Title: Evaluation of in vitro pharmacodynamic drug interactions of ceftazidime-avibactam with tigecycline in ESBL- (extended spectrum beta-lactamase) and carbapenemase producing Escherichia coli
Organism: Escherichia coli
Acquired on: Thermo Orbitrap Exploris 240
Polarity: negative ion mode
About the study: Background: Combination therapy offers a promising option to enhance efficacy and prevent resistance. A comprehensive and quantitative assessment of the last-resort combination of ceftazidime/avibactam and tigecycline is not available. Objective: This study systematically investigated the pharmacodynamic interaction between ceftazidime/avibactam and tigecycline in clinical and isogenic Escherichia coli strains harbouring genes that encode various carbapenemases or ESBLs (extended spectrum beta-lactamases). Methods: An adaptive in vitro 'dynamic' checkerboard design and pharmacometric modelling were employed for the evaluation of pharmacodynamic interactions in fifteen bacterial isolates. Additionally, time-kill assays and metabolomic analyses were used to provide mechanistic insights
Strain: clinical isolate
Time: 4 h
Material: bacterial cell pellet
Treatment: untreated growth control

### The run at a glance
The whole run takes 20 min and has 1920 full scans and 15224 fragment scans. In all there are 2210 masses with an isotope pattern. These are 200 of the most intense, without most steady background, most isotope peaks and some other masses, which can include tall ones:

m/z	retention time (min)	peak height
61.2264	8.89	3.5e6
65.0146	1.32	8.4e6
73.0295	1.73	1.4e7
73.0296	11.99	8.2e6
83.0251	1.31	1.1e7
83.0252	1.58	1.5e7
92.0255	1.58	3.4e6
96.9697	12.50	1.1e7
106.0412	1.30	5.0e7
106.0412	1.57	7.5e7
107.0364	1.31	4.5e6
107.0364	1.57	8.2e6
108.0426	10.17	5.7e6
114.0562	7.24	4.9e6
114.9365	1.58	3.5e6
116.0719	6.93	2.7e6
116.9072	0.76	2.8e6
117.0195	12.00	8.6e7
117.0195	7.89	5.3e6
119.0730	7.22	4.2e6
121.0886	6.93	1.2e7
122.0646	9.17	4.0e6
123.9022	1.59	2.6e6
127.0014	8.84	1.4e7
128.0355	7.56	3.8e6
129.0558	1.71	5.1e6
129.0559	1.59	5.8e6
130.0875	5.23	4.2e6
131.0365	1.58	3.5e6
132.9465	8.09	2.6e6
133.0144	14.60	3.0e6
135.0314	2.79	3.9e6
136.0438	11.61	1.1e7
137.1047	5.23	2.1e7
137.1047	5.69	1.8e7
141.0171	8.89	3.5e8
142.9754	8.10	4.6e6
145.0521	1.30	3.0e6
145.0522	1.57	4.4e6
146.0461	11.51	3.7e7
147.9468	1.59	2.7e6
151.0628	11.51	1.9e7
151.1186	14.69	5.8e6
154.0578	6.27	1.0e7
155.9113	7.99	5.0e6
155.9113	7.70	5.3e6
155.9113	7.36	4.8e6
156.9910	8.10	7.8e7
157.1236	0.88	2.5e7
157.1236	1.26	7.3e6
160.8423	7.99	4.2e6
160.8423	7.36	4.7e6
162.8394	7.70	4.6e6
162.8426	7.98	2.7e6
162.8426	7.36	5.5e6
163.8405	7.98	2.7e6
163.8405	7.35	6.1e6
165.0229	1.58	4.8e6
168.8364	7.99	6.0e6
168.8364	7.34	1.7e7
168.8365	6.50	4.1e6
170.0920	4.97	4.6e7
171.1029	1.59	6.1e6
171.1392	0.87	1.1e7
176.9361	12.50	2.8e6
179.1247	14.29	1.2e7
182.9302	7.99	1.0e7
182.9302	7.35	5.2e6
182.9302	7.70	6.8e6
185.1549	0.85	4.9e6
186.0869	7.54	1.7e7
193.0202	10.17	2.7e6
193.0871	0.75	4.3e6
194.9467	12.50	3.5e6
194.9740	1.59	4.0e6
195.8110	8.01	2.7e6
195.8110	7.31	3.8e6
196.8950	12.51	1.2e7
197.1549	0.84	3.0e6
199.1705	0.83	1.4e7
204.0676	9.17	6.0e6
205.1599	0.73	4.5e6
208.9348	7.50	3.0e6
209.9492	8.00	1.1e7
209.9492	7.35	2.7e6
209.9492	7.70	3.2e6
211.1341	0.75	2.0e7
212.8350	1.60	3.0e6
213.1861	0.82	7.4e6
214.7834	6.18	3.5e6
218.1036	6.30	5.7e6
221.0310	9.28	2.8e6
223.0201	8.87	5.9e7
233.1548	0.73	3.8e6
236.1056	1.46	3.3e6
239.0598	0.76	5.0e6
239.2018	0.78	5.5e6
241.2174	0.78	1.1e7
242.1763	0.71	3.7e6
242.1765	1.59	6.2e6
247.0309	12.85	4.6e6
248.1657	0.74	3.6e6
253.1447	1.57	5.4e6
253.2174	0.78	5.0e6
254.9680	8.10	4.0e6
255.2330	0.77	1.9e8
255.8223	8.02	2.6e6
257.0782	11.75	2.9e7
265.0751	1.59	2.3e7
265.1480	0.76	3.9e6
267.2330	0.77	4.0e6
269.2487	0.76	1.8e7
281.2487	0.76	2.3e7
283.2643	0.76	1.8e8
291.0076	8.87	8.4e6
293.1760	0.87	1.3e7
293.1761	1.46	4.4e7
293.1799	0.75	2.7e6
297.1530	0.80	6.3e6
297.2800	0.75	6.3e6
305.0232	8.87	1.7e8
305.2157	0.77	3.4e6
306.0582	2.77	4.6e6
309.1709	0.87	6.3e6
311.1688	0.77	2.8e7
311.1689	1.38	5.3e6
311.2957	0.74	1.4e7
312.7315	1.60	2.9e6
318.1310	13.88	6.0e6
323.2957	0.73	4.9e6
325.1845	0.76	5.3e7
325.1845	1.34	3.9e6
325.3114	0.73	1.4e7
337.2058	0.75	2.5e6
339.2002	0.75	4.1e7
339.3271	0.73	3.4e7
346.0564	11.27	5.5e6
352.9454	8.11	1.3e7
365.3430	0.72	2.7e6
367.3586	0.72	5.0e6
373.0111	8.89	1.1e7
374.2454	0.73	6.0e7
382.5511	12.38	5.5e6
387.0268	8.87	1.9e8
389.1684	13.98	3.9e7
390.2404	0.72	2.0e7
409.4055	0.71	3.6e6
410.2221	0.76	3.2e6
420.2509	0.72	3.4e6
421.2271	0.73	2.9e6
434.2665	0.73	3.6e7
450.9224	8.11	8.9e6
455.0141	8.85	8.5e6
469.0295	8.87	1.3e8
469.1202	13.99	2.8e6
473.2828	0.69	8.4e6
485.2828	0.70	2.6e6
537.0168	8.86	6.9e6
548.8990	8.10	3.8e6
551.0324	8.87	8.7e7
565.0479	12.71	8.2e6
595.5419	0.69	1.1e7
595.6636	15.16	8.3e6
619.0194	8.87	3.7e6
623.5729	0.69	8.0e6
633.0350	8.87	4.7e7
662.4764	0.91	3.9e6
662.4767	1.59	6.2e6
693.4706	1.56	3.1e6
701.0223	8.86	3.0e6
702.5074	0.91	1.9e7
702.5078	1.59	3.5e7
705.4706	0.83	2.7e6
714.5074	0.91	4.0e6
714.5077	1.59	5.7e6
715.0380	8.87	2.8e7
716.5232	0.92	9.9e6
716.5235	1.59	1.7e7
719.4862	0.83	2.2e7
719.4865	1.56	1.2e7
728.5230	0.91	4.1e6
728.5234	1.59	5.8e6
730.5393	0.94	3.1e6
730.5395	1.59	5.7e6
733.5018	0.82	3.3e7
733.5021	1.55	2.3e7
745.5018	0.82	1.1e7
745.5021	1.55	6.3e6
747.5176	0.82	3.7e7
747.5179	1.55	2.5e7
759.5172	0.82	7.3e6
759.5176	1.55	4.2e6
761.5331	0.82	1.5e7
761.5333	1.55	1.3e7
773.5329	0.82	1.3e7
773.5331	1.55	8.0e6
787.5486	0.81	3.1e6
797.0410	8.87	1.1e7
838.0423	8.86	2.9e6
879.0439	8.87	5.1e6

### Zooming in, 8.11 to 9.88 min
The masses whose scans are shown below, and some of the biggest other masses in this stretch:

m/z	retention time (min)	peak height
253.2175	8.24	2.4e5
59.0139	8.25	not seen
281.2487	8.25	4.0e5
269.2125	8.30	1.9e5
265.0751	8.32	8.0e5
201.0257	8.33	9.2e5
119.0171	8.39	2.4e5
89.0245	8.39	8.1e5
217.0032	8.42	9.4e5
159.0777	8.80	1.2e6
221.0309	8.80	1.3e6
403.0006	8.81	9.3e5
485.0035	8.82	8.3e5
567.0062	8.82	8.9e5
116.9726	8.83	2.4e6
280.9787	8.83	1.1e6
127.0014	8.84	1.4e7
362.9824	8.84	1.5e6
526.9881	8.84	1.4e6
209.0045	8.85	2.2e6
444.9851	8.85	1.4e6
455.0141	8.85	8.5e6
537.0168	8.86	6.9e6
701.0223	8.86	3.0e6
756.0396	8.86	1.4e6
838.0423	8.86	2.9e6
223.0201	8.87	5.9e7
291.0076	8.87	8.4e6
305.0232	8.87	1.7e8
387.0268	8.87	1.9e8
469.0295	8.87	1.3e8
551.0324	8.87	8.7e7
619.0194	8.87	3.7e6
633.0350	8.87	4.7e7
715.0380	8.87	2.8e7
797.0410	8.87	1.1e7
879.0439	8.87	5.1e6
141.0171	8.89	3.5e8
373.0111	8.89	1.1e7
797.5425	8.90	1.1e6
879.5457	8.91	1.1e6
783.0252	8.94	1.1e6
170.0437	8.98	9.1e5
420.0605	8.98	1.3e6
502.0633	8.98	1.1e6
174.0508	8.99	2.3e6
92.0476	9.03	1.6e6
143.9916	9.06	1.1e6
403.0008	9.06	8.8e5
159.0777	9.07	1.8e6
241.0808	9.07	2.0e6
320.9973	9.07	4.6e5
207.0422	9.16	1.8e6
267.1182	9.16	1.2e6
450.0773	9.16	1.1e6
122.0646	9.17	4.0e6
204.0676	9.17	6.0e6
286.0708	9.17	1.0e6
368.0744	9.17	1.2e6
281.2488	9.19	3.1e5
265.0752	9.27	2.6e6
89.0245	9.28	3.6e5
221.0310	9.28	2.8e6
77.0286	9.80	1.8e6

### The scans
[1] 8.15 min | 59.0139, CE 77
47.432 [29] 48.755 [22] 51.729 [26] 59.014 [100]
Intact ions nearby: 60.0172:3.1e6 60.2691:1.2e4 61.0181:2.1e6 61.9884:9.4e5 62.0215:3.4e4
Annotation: Composition C2H3O2-; not identified further. A better scan would help confirm this.

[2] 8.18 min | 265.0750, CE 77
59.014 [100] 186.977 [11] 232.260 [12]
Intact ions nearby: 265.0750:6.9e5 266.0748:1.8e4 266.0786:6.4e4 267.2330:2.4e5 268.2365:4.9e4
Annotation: Tentative composition C10H17O6S-.

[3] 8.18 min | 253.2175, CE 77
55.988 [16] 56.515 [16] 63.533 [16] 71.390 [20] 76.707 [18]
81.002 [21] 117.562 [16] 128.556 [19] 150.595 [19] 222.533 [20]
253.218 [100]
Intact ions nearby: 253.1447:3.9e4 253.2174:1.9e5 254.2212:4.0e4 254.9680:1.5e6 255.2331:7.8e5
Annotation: Composition C16H29O2-; not identified further. A better scan would help confirm this. Some main peaks are unassigned, so the spectrum may be mixed.

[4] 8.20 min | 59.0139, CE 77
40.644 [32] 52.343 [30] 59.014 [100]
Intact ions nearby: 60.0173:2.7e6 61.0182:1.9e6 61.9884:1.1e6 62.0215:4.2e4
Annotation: Composition C2H3O2-; not identified further. A better scan would help confirm this.

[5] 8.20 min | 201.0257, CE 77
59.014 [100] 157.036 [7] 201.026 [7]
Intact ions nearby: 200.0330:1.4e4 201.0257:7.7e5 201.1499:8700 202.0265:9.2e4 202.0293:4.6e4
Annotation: Ranked ion formulas (unconfirmed): C5H13O4S2- 0.16.

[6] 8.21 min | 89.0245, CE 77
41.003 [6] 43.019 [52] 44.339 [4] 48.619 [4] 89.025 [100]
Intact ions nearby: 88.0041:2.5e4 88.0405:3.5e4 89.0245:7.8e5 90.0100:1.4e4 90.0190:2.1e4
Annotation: Neutral losses: CH2O2 to 43.019. Composition C3H5O3-; not identified further.

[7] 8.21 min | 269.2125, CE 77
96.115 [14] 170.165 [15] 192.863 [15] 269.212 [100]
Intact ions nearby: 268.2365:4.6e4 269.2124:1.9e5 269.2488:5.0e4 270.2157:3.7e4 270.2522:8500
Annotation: Tentative composition C16H29O3-. A better scan would help confirm this.

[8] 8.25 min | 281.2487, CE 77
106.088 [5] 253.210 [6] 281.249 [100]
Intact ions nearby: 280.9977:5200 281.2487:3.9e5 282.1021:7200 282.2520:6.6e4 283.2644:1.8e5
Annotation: Composition C18H33O2-; not identified further. A better scan would help confirm this.

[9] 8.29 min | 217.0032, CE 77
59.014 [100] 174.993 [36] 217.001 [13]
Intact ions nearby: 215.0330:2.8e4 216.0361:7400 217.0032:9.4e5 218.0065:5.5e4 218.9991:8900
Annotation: Neutral losses: C2H2O to 174.993. Ranked ion formulas (unconfirmed): C4H11O6P2- 0.35.

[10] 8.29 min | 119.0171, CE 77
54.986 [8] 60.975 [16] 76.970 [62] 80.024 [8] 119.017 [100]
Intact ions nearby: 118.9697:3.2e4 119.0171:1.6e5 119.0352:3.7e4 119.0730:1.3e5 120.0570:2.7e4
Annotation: Neutral losses: C3H6 to 76.970. Tentative composition C4H7O2S-. The spectrum may be mixed.

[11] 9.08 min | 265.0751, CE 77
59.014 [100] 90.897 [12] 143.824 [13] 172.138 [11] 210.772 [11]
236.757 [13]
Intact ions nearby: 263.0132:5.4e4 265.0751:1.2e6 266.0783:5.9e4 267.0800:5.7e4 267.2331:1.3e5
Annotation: Composition C10H17O6S-; not identified further. A better scan would help confirm this.

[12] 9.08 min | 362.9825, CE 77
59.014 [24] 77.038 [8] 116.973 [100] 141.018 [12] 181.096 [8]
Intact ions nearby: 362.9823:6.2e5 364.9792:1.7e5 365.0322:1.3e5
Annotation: Likely salt cluster ion: C8H12O8ClNa4-.

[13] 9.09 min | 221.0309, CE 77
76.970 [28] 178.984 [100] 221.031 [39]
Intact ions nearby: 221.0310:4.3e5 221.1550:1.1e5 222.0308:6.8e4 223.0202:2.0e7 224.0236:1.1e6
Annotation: Likely inorganic or metal-containing ion. A better scan would help confirm this.

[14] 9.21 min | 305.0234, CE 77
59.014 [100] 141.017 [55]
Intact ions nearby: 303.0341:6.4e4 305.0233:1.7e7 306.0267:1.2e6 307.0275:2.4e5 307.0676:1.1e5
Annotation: Likely salt cluster ion: C8H12O8Na3-.

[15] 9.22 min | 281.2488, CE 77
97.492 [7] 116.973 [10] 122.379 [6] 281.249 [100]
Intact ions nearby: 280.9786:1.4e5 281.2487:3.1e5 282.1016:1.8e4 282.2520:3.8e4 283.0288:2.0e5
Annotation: Composition C18H33O2-; not identified further. A better scan would help confirm this.

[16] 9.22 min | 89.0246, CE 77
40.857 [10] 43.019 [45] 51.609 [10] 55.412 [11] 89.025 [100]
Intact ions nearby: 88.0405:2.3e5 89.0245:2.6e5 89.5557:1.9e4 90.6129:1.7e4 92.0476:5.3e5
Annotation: Neutral losses: CH2O2 to 43.019. Composition C3H5O3-; not identified further. A better scan would help confirm this.

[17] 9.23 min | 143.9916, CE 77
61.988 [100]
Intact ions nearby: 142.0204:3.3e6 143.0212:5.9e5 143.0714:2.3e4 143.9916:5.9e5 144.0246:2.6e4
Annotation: Likely salt cluster ion: C2H3NO5Na-. A better scan would help confirm this.

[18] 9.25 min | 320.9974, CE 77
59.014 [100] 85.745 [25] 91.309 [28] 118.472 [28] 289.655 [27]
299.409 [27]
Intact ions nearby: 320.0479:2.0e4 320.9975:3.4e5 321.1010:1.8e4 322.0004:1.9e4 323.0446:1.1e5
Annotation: Likely salt cluster ion: C8H12O8Na2K-. A better scan would help confirm this.

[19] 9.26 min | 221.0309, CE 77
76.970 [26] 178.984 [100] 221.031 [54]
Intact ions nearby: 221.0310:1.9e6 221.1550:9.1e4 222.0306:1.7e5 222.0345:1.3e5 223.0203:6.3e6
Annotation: Likely inorganic or metal-containing ion.

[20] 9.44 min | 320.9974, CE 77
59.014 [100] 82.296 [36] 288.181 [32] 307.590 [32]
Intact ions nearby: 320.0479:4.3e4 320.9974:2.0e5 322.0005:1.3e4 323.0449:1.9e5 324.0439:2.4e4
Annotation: Likely salt cluster ion: C8H12O8Na2K-. A better scan would help confirm this.

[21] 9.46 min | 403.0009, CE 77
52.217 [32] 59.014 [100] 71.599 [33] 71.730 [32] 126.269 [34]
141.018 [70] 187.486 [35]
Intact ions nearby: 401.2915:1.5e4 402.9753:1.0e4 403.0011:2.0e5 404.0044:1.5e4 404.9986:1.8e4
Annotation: Likely salt cluster ion: C8H15O12PNa3-.

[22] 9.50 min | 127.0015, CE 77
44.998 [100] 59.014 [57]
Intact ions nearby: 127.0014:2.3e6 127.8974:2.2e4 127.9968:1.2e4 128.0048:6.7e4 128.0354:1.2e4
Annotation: Likely salt cluster ion: C3H4O4Na-. A better scan would help confirm this.

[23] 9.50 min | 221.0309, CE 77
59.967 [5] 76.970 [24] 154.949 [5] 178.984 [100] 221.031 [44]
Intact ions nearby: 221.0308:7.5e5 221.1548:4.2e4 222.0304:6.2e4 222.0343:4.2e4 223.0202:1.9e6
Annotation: Likely inorganic or metal-containing ion.

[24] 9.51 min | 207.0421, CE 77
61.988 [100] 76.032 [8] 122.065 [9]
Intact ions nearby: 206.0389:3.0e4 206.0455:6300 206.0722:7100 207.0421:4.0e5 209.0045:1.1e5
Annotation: Ranked ion formulas (unconfirmed): C9H7N2O4- 0.23.

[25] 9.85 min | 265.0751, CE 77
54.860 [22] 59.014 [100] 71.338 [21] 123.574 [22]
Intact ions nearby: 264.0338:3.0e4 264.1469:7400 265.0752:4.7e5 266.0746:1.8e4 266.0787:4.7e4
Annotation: Tentative composition C10H17O6S-. A better scan would help confirm this.

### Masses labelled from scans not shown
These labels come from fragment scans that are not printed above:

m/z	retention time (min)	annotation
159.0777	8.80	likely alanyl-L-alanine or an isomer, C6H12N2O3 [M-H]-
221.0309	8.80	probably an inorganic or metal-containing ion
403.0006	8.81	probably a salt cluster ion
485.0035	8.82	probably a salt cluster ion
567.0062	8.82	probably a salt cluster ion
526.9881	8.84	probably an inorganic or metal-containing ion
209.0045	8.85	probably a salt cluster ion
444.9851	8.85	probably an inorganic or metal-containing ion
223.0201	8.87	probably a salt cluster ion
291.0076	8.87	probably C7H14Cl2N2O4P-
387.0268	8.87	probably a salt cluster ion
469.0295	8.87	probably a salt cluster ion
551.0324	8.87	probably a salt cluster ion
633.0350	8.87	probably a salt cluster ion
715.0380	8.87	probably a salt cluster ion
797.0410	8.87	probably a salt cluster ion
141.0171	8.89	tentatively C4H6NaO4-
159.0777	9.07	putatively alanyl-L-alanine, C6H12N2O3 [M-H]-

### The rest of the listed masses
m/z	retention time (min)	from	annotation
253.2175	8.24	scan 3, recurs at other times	probably C16H29O2- (the spectrum may be mixed) (perhaps background, or a peak's tail)
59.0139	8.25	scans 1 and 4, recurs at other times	probably C2H3O2- (not in the survey scan, so doubtful) (perhaps background, or a peak's tail)
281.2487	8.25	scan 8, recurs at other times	probably C18H33O2- (perhaps background, or a peak's tail)
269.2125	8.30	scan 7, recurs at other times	tentatively C16H29O3- (perhaps background, or a peak's tail)
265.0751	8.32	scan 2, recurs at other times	tentatively C10H17O6S- (perhaps background, or a peak's tail)
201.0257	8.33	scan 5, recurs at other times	no label (perhaps background, or a peak's tail)
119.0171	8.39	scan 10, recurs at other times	tentatively C4H7O2S- (the spectrum may be mixed) (perhaps background, or a peak's tail)
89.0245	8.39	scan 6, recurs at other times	C3H5O3- (perhaps background, or a peak's tail)
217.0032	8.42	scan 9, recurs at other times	no label (perhaps background, or a peak's tail)
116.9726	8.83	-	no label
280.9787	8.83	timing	probably [M+Cl]- of the molecule that gives 291.0076 (C6H13Cl2N2O2P)
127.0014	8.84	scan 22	probably a salt cluster ion
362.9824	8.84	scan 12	probably a salt cluster ion
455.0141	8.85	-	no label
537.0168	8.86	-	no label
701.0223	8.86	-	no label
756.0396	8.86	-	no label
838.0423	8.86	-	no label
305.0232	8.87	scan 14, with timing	probably [M+CH3COO]- of the molecule that gives 291.0076 (C6H13Cl2N2O2P)
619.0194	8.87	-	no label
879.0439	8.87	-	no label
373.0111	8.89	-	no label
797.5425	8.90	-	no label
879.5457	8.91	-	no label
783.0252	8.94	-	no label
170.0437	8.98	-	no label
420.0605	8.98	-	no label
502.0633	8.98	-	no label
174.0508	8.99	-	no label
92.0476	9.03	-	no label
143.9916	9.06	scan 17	probably a salt cluster ion
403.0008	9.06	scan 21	probably a salt cluster ion
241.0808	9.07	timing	probably [M-H+CH3COONa]- of the molecule that gives 159.0777 (putatively alanyl-L-alanine)
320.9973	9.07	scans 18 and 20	probably a salt cluster ion
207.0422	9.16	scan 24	no label
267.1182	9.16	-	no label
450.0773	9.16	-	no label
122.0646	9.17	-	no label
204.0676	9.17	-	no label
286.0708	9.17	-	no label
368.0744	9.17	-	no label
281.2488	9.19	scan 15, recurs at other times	probably C18H33O2- (perhaps background, or a peak's tail)
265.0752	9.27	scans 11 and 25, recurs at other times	probably C10H17O6S- (perhaps background, or a peak's tail)
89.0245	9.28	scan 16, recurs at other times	probably C3H5O3- (perhaps background, or a peak's tail)
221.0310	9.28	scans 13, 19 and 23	probably an inorganic or metal-containing ion
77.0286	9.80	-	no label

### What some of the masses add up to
- At 8.87 min, 3 masses probably come from one molecule, C6H13Cl2N2O2P: 291.0076 [M+HCOO]-, 305.0232 [M+CH3COO]- and 280.9787 [M+Cl]-.
- At 9.07 min, 2 masses probably come from one molecule, putatively alanyl-L-alanine (C6H12N2O3): 159.0777 [M-H]- and 241.0808 [M-H+CH3COONa]-.